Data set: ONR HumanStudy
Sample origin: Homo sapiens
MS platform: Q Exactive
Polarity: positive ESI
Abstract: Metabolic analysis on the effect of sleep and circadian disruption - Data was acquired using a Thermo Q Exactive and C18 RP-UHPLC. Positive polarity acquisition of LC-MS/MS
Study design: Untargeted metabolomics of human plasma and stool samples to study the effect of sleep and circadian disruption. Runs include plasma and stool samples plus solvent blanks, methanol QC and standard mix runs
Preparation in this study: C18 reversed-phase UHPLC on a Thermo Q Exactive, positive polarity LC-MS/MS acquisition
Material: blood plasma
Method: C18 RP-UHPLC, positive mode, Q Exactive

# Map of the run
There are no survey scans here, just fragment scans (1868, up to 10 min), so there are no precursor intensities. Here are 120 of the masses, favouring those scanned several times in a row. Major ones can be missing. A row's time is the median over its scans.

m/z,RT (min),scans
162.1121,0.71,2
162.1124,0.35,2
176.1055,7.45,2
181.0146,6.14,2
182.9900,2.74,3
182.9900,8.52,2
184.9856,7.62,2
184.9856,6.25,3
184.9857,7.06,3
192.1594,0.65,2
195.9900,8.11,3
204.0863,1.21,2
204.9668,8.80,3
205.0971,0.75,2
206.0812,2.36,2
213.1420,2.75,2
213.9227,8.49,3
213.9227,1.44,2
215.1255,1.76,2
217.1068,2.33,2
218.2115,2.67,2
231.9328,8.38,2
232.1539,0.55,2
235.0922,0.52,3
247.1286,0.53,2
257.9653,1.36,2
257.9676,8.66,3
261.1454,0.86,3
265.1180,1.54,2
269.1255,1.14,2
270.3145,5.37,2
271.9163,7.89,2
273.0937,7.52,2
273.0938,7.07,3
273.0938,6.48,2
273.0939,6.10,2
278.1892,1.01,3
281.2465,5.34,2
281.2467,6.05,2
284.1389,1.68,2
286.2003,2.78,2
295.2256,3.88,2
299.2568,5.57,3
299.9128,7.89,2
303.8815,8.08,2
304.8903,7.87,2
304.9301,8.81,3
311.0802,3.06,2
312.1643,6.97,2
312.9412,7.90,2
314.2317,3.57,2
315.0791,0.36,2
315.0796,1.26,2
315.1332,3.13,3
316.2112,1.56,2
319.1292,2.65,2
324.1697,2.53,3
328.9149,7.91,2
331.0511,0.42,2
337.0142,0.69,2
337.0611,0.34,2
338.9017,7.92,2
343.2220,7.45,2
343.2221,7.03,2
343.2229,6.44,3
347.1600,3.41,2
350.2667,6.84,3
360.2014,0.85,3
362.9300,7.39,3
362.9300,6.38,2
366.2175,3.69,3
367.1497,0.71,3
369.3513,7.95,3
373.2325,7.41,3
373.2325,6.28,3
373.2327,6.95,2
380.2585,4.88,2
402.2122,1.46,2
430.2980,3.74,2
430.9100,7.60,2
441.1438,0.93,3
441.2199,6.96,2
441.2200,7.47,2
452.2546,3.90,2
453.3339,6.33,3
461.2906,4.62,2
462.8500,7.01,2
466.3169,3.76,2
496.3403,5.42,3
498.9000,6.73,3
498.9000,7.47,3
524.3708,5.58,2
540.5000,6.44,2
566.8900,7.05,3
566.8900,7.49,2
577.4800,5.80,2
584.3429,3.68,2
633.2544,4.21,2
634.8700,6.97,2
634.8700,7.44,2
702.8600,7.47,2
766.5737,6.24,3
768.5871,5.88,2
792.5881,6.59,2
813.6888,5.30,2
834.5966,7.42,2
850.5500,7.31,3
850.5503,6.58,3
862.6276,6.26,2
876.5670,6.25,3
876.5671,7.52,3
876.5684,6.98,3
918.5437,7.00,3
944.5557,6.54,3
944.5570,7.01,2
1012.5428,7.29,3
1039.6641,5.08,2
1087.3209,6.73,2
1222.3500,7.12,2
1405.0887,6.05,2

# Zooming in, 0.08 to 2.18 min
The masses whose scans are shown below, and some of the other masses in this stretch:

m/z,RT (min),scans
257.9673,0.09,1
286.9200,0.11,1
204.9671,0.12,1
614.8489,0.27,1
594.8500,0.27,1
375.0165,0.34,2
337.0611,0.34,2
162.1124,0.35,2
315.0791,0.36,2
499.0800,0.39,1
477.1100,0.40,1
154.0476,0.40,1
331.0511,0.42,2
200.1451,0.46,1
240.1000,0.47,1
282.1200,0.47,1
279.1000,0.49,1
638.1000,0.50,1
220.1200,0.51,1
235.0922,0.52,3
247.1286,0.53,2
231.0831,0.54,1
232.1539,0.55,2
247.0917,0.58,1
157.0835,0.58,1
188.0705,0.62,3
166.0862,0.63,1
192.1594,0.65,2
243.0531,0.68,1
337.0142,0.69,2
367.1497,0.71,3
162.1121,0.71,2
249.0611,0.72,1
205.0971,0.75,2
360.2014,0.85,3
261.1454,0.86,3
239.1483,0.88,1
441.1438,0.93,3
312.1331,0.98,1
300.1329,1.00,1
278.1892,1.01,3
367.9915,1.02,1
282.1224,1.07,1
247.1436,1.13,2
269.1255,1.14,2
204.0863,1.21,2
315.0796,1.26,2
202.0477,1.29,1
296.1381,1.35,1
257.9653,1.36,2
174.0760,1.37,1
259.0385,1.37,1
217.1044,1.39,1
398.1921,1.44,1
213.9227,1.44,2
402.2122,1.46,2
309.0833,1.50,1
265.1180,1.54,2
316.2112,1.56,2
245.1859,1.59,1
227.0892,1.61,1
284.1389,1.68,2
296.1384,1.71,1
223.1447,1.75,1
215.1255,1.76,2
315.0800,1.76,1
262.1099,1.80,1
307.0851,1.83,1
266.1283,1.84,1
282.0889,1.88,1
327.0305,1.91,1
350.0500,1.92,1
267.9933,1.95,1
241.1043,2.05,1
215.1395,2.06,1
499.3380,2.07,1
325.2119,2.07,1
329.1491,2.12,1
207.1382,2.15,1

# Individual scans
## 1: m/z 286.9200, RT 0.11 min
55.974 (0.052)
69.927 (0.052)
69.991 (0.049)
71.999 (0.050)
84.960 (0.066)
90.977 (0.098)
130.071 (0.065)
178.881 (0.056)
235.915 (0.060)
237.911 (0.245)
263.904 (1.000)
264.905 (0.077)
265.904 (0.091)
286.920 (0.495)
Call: Reads as inorganic or metal-containing ion. Estimated probability 0.80.

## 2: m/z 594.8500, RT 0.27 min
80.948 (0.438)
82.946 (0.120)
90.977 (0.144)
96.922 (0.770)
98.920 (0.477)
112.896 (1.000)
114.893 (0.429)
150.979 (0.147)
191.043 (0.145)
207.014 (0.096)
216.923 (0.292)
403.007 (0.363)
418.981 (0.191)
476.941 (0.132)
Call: Reads as inorganic or metal-containing ion. A better scan would help confirm this. Estimated probability 0.78.

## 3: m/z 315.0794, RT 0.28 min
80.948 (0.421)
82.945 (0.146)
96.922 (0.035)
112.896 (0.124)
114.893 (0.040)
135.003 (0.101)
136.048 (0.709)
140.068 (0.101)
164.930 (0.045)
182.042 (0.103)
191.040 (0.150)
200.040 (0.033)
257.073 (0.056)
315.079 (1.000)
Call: Likely EDTA, O=C(O)CN(CCN(CC(=O)O)CC(=O)O)CC(=O)O (C10H16N2O8, [M+Na]+). Estimated probability 0.82. Likely class: Carboxylic acids and derivatives.
Peak formulas, by exact mass:
315.079 C10H16N2NaO8+ (precursor)
257.073 C8H14N2NaO6+ loss of C2H2O2
200.040 C4H10NO8+ loss of C6H6NNa
182.042 C6H9NNaO4+ loss of C4H7NO4
140.068 C5H11NNaO2+ loss of C5H5NO6
135.003 C2H3N2O5+ loss of C8H13NaO3
Chance of each structure for C10H16N2O8 [M+Na]+:
EDTA, O=C(O)CN(CCN(CC(=O)O)CC(=O)O)CC(=O)O (0.82)
O=CC(O)N(CCN(CC(=O)O)CC(=O)O)CC(=O)O (0.03)
none of these (0.15)

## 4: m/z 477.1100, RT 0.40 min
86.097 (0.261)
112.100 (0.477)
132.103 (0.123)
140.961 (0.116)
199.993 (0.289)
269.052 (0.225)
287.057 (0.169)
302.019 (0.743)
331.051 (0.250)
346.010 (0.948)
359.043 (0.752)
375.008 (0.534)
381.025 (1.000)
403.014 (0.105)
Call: Losses from the precursor: C6H10O4 to 331.051. By mass alone: 86.097 C5H12N+. No formula scored well. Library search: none.

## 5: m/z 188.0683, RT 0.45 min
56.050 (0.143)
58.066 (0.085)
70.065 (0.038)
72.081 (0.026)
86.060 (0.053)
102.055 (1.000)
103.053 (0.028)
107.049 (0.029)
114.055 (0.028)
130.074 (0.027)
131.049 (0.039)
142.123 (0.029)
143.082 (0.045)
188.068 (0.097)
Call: Best ion formula, uncertain: C9H11NNaO2+. The call may need more than this one scan. Estimated probability 0.72.
Peak formulas, by exact mass:
188.068 C9H11NNaO2+ (precursor)
102.055 C4H8NO2+ loss of C5H3Na
86.060 C4H8NO+ loss of C5H3NaO
58.066 C3H8N+ loss of C6H3NaO2
56.050 C3H6N+ loss of C6H5NaO2
Chance of each structure for C9H11NO2 [M+Na]+:
Phenylalanine, NC(Cc1ccccc1)C(=O)O (0.29)
3-amino-3-phenylpropionic acid, NC(CC(=O)O)c1ccccc1 (0.10)
none of these (0.61)

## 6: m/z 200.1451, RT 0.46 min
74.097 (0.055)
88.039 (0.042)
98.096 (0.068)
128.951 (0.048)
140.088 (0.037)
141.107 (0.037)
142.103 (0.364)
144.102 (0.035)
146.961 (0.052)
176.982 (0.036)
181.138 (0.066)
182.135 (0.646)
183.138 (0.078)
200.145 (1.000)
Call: Losses from the precursor: H2O to 182.135. By mass alone: 98.096 C6H12N+, 74.097 C4H12N+. No formula scored well. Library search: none.

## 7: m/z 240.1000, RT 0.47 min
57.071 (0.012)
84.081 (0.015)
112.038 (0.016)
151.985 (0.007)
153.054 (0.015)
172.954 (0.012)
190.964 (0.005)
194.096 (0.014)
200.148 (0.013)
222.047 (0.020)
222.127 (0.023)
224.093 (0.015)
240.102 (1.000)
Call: By mass alone: 84.081 C5H10N+, 57.071 C4H9+. No formula scored well. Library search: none.

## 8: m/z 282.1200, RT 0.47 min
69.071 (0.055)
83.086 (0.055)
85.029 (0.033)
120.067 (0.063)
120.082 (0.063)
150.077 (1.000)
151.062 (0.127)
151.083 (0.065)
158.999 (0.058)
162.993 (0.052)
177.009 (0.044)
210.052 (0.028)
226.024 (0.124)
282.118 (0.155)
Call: Best ion formula, uncertain: C11H16N5O4+. Estimated probability 0.83.
Peak formulas, by exact mass:
282.118 C11H16N5O4+ (precursor)
151.062 C6H7N4O+ loss of C5H9NO3
150.077 C6H8N5+ loss of C5H8O4
83.086 C6H11+ loss of C5H5N5O4
69.071 C5H9+

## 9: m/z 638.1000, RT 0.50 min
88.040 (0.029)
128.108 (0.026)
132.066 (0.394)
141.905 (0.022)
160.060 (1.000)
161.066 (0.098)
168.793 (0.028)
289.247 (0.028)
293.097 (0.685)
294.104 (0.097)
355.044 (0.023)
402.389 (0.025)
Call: By mass alone: 132.066 C5H10NO3+. Tentative formulas, best first: C26H24NO18+, score 0.39. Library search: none.

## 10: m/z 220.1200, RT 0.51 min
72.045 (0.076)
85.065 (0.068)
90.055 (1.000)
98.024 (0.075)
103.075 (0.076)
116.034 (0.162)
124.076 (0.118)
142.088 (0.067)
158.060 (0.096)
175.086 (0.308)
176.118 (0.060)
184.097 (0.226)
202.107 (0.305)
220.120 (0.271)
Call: Best ion formula, uncertain: C10H14N5O+. A better scan would help confirm this.

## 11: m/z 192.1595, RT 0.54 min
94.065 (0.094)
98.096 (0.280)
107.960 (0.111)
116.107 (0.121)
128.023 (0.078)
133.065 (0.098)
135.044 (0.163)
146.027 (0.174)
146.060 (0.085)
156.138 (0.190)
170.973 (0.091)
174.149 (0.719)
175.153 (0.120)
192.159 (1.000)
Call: Tentatively Triisopropanolamine, CC(O)CN(CC(C)O)CC(C)O (C9H21NO3, [M+H]+). Estimated probability 0.59.
Peak formulas, by exact mass:
192.159 C9H22NO3+ (precursor)
174.149 C9H20NO2+ loss of H2O
156.138 C9H18NO+ loss of 2 H2O
116.107 C6H14NO+ loss of C3H8O2
98.096 C6H12N+
94.065 C6H8N+
Chance of each structure for C9H21NO3 [M+H]+:
Triisopropanolamine, CC(O)CN(CC(C)O)CC(C)O (0.59)
none of these (0.41)

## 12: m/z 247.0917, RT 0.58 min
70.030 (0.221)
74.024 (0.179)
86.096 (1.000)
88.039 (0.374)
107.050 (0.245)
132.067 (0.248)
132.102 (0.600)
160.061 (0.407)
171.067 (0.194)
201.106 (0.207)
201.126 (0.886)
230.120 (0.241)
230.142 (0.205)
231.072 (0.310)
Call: Composition C9H15N2O6+; not identified further. A better scan would help confirm this. Estimated probability 0.94.
Peak formulas, by exact mass:
160.061 C6H10NO4+ loss of C3H5NO2
132.102 C6H14NO2+ loss of C3HNO4
132.067 C8H8N2+•
88.039 C3H6NO2+ loss of C6H9NO4
86.096 C5H12N+ loss of C4H3NO6
74.024 C2H4NO2+ loss of C7H11NO4
70.030 C3H4NO+ loss of C6H11NO5
Chance of each structure:
O=C(O)CN(CO)CCN(CC(=O)O)CC(=O)O as [M+H-H2O]+ (0.24)
NC(CC(=O)O)C(=O)N1CC(O)CC1C(=O)O as [M+H]+ (0.04)
none of these (0.72)

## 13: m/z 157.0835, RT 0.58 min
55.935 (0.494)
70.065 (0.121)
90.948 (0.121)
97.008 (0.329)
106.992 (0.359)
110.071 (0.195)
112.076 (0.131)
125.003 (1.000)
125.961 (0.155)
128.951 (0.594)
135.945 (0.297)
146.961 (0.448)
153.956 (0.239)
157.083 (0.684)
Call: No formula scored well. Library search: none.

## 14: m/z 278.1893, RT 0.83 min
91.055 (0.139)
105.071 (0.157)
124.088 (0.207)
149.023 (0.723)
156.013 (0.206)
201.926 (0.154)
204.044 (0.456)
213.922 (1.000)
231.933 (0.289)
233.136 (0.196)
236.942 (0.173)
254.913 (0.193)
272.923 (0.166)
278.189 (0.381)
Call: Composition C20H24N+; not identified further. Much of the strong signal is not assigned to this ion.

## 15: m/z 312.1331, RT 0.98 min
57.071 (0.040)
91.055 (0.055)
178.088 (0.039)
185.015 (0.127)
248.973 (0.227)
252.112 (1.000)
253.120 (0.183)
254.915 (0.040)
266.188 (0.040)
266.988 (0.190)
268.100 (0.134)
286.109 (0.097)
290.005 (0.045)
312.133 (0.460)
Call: Losses from the precursor: C2H4O2 to 252.112. By mass alone: 91.055 C7H7+. Tentative formulas, best first: C17H18N3O3+, score 0.12. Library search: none.

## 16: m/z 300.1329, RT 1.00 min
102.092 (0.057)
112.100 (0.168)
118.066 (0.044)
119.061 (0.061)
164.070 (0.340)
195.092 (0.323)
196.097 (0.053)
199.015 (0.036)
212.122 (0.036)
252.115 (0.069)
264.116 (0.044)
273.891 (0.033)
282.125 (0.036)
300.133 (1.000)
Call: Tentative formulas, best first: C16H18N3O3+, score 0.68. Top candidate: [M+H]+ of C16H17N3O3. If C16H18N3O3+: assigned ions: 282.125 C16H16N3O2+, 195.092 C13H11N2+, 164.070 C9H10NO2+, 118.066 C8H8N+, 102.092 C5H12NO+. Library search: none.

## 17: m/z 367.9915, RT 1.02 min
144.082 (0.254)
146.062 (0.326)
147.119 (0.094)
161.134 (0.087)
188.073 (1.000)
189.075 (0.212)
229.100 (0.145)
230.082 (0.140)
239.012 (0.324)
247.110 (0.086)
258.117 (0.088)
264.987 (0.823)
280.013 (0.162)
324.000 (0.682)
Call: Reads as metal adduct ion. A better scan would help confirm this. Estimated probability 0.77.

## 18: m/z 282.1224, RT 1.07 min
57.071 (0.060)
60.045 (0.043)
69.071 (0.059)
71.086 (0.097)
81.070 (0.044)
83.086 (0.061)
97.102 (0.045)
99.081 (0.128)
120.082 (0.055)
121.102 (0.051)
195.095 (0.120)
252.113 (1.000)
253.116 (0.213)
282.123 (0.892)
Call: Losses from the precursor: CH2O to 252.113. By mass alone: 99.081 C6H11O+, 83.086 C6H11+, 71.086 C5H11+, 69.071 C5H9+, 57.071 C4H9+. Tentative formulas, best first: C16H16N3O2+, score 0.17. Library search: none.

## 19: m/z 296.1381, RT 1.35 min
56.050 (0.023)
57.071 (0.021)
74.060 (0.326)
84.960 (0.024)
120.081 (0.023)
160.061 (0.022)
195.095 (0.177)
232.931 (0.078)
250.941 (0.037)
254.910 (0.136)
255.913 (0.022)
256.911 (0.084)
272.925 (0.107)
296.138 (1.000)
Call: By mass alone: 120.081 C8H10N+, 74.060 C3H8NO+, 57.071 C4H9+, 56.050 C3H6N+. No formula scored well. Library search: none.

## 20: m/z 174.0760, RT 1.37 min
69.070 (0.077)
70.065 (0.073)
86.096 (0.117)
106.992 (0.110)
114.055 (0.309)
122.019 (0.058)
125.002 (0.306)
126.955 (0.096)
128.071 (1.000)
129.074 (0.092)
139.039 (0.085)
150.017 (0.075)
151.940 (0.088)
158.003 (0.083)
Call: C7H12NO4+; most likely C7H11NO4 as [M+H]+. No structure assigned. Estimated probability 0.81. Likely class: Carboxylic acids and derivatives.
Peak formulas, by exact mass:
139.039 C7H7O3+ loss of H2O + NH3
128.071 C6H10NO2+ loss of CH2O2
114.055 C5H8NO2+ loss of C2H4O2
86.096 C5H12N+ loss of C2O4
70.065 C4H8N+ loss of C3H4O4
69.070 C5H9+ loss of C2H3NO4

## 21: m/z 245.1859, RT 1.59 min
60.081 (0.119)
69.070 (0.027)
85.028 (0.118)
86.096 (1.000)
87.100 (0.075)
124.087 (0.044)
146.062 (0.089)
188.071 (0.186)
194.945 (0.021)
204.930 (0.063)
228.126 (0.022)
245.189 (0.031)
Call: C12H25N2O3+; most likely C12H24N2O3 as [M+H]+. No structure assigned. Estimated probability 0.93. Likely class: Carboxylic acids and derivatives. A better scan would help confirm this.
Peak formulas, by exact mass:
245.189 C12H25N2O3+ (precursor)
86.096 C5H12N+ loss of C7H13NO3
85.028 C4H5O2+ loss of C8H20N2O
60.081 C3H10N+ loss of C9H15NO3
Chance of each structure for C12H24N2O3 [M+H]+:
Leucylleucine, CC(C)CC(N)C(=O)NC(CC(C)C)C(=O)O (0.16)
H-Leu-Ile-OH, CCC(C)C(NC(=O)C(N)CC(C)C)C(=O)O (0.05)
none of these (0.79)

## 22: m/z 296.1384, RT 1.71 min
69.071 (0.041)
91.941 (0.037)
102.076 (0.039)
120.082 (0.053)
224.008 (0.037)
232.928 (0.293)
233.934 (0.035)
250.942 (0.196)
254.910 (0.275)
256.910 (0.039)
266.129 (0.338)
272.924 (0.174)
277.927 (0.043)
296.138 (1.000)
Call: Losses from the precursor: CH2O to 266.129. By mass alone: 120.082 C8H10N+, 69.071 C5H9+. No formula scored well. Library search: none.

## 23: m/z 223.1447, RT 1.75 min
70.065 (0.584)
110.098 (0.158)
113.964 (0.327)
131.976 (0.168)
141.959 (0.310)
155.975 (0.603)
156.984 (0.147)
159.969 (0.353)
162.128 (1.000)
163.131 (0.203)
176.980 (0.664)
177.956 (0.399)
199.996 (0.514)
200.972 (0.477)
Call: By mass alone: 162.128 C11H16N+, 70.065 C4H8N+. No formula scored well. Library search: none.

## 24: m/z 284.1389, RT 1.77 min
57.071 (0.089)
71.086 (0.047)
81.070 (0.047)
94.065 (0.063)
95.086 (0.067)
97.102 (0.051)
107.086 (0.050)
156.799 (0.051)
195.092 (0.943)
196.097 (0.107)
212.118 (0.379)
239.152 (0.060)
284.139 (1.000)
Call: Composition C16H18N3O2+; not identified further. A better scan would help confirm this. Estimated probability 0.95.
Peak formulas, by exact mass:
284.139 C16H18N3O2+ (precursor)
212.118 C13H14N3+ loss of C3H4O2
195.092 C13H11N2+ loss of C3H7NO2
107.086 C8H11+ loss of C8H7N3O2
95.086 C7H11+ loss of C9H7N3O2
94.065 C6H8N+ loss of C10H10N2O2
81.070 C6H9+
71.086 C5H11+
57.071 C4H9+

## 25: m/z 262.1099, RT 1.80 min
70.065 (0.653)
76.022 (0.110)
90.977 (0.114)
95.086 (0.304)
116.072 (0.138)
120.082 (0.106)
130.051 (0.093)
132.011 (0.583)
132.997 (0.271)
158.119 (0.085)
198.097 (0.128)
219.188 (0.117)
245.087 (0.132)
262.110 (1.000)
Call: C11H20NO4S+; most likely C11H19NO4S as [M+H]+. No structure assigned. Estimated probability 0.83. Likely class: Carboxylic acids and derivatives.
Peak formulas, by exact mass:
262.110 C11H20NO4S+ (precursor)
132.011 C4H6NO2S+ loss of C7H14O2
95.086 C7H11+ loss of C4H9NO4S
76.022 C2H6NS+ loss of C9H14O4
70.065 C4H8N+ loss of C7H12O4S
Chance of each structure for C11H19NO4S [M+H]+:
O=C(O)CCCCCCC1NC(C(=O)O)CS1 (in silico) (0.19)
none of these (0.81)

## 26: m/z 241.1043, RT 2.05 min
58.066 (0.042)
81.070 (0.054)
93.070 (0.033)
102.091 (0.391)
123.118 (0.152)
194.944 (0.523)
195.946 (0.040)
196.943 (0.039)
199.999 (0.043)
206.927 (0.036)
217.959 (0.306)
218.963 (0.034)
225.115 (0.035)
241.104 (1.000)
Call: Best ion formula, uncertain: C10H18NaO5+. Another ion of the same compound would help confirm this.

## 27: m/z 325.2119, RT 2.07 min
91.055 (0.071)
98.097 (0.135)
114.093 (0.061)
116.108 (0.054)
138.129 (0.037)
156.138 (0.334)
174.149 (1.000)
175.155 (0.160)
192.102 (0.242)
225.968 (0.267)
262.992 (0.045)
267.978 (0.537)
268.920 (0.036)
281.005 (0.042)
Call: By mass alone: 98.097 C6H12N+, 91.055 C7H7+. No formula scored well. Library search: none.

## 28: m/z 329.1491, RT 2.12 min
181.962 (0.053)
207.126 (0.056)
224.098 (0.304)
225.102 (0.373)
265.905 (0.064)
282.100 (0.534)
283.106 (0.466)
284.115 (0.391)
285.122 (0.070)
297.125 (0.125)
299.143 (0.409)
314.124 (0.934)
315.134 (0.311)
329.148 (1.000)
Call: Best ion formula, uncertain: C18H21N2O4+. Estimated probability 0.60.
Peak formulas, by exact mass:
329.148 C18H21N2O4+ (precursor)
315.134 C17H19N2O4+ loss of CH2
314.124 C17H18N2O4+•
297.125 C17H17N2O3+ loss of CH4O
285.122 C16H17N2O3+ loss of C2H4O
284.115 C16H16N2O3+•
283.106 C16H15N2O3+ loss of C2H6O
282.100 C16H14N2O3+•
225.102 C14H13N2O+ loss of C4H8O3

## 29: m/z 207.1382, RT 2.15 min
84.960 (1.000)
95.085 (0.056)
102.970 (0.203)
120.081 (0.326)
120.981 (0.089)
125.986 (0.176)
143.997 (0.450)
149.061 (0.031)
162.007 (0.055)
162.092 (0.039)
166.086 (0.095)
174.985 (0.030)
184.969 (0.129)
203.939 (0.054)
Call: By mass alone: 95.085 C7H11+. No formula scored well. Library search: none.

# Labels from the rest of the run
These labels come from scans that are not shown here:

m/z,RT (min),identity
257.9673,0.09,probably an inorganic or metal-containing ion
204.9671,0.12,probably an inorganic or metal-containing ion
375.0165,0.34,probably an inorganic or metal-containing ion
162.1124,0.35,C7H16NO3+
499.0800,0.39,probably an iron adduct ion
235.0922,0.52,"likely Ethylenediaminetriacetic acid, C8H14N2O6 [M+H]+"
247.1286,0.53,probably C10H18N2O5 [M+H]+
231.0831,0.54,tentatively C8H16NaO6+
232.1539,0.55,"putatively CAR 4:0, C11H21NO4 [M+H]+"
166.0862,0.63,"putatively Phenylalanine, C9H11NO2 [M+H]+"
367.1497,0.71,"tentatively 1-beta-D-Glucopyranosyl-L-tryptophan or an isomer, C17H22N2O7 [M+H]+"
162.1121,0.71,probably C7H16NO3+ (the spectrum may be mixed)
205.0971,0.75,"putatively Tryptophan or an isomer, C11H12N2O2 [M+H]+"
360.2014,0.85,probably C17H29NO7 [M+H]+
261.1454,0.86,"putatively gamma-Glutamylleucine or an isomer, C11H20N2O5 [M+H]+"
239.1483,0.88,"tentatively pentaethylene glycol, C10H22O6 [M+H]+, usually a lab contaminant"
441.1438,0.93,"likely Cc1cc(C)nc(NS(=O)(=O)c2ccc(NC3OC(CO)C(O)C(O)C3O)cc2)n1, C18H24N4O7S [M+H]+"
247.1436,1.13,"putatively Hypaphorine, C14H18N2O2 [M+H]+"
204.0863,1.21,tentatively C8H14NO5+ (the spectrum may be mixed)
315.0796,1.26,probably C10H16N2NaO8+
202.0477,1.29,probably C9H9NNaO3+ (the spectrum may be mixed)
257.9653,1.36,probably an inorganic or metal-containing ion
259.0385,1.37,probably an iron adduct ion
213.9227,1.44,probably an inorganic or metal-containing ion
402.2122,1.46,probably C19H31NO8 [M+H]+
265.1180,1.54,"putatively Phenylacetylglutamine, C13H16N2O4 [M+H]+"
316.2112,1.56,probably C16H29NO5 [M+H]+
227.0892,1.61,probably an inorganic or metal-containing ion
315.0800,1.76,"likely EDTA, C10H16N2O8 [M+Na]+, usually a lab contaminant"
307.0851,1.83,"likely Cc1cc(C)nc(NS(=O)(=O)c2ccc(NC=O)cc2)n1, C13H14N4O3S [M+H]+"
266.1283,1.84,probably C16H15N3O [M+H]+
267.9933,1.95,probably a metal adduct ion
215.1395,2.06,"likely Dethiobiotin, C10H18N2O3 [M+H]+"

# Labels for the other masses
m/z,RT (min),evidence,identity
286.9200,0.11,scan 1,probably an inorganic or metal-containing ion
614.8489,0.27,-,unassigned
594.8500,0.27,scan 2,probably an inorganic or metal-containing ion
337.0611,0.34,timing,"probably [M+2Na-H]+ of the molecule that gives 315.0791 (likely EDTA), usually a lab contaminant"
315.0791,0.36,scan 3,"likely EDTA, C10H16N2O8 [M+Na]+, usually a lab contaminant"
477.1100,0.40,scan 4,unassigned
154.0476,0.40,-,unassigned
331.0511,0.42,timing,"probably [M+K]+ of the molecule that gives 315.0791 (likely EDTA), usually a lab contaminant"
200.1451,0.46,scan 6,unassigned
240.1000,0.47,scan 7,unassigned
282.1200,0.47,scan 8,tentatively C11H16N5O4+
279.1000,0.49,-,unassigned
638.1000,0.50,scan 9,unassigned
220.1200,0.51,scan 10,tentatively C10H14N5O+
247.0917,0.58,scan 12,probably C9H15N2O6+
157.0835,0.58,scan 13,unassigned
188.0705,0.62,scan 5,tentatively C9H11NNaO2+
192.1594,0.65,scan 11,"tentatively Triisopropanolamine, C9H21NO3 [M+H]+, usually a lab contaminant"
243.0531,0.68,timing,probably [M+K]+ of the molecule that gives 205.0971 (putatively Tryptophan or an isomer)
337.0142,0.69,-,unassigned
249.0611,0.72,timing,probably [M+2Na-H]+ of the molecule that gives 205.0971 (putatively Tryptophan or an isomer)
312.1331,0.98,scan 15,unassigned
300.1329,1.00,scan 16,unassigned
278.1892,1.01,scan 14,probably C20H24N+ (the spectrum may be mixed)
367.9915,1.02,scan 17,probably a metal adduct ion
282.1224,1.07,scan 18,unassigned
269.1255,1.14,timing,probably [M+Na]+ of the molecule that gives 247.1436 (putatively Hypaphorine)
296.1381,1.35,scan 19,unassigned
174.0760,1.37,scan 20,probably C7H11NO4 [M+H]+
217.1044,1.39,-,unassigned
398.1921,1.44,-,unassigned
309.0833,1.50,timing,probably [M+2Na-H]+ of the molecule that gives 265.1180 (putatively Phenylacetylglutamine)
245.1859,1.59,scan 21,probably C12H24N2O3 [M+H]+
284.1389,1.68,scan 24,probably C16H18N3O2+
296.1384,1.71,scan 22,unassigned
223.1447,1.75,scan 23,unassigned
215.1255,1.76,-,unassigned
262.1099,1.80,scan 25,probably C11H19NO4S [M+H]+
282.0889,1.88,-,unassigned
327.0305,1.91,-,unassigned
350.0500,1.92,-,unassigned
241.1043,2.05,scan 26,tentatively C10H18NaO5+
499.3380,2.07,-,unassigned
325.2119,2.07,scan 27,unassigned
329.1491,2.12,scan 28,tentatively C18H21N2O4+
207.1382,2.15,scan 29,unassigned

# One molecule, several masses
- At 0.36 min, 3 masses probably come from one molecule, likely EDTA (C10H16N2O8), usually a lab contaminant: 315.0791 [M+Na]+, 331.0511 [M+K]+ and 337.0611 [M+2Na-H]+.
- At 0.75 min, 3 masses probably come from one molecule, putatively Tryptophan or an isomer (C11H12N2O2): 205.0971 [M+H]+, 243.0531 [M+K]+ and 249.0611 [M+2Na-H]+.
- At 1.13 min, 2 masses probably come from one molecule, putatively Hypaphorine (C14H18N2O2): 247.1436 [M+H]+ and 269.1255 [M+Na]+.
- At 1.54 min, 2 masses probably come from one molecule, putatively Phenylacetylglutamine (C13H16N2O4): 265.1180 [M+H]+ and 309.0833 [M+2Na-H]+.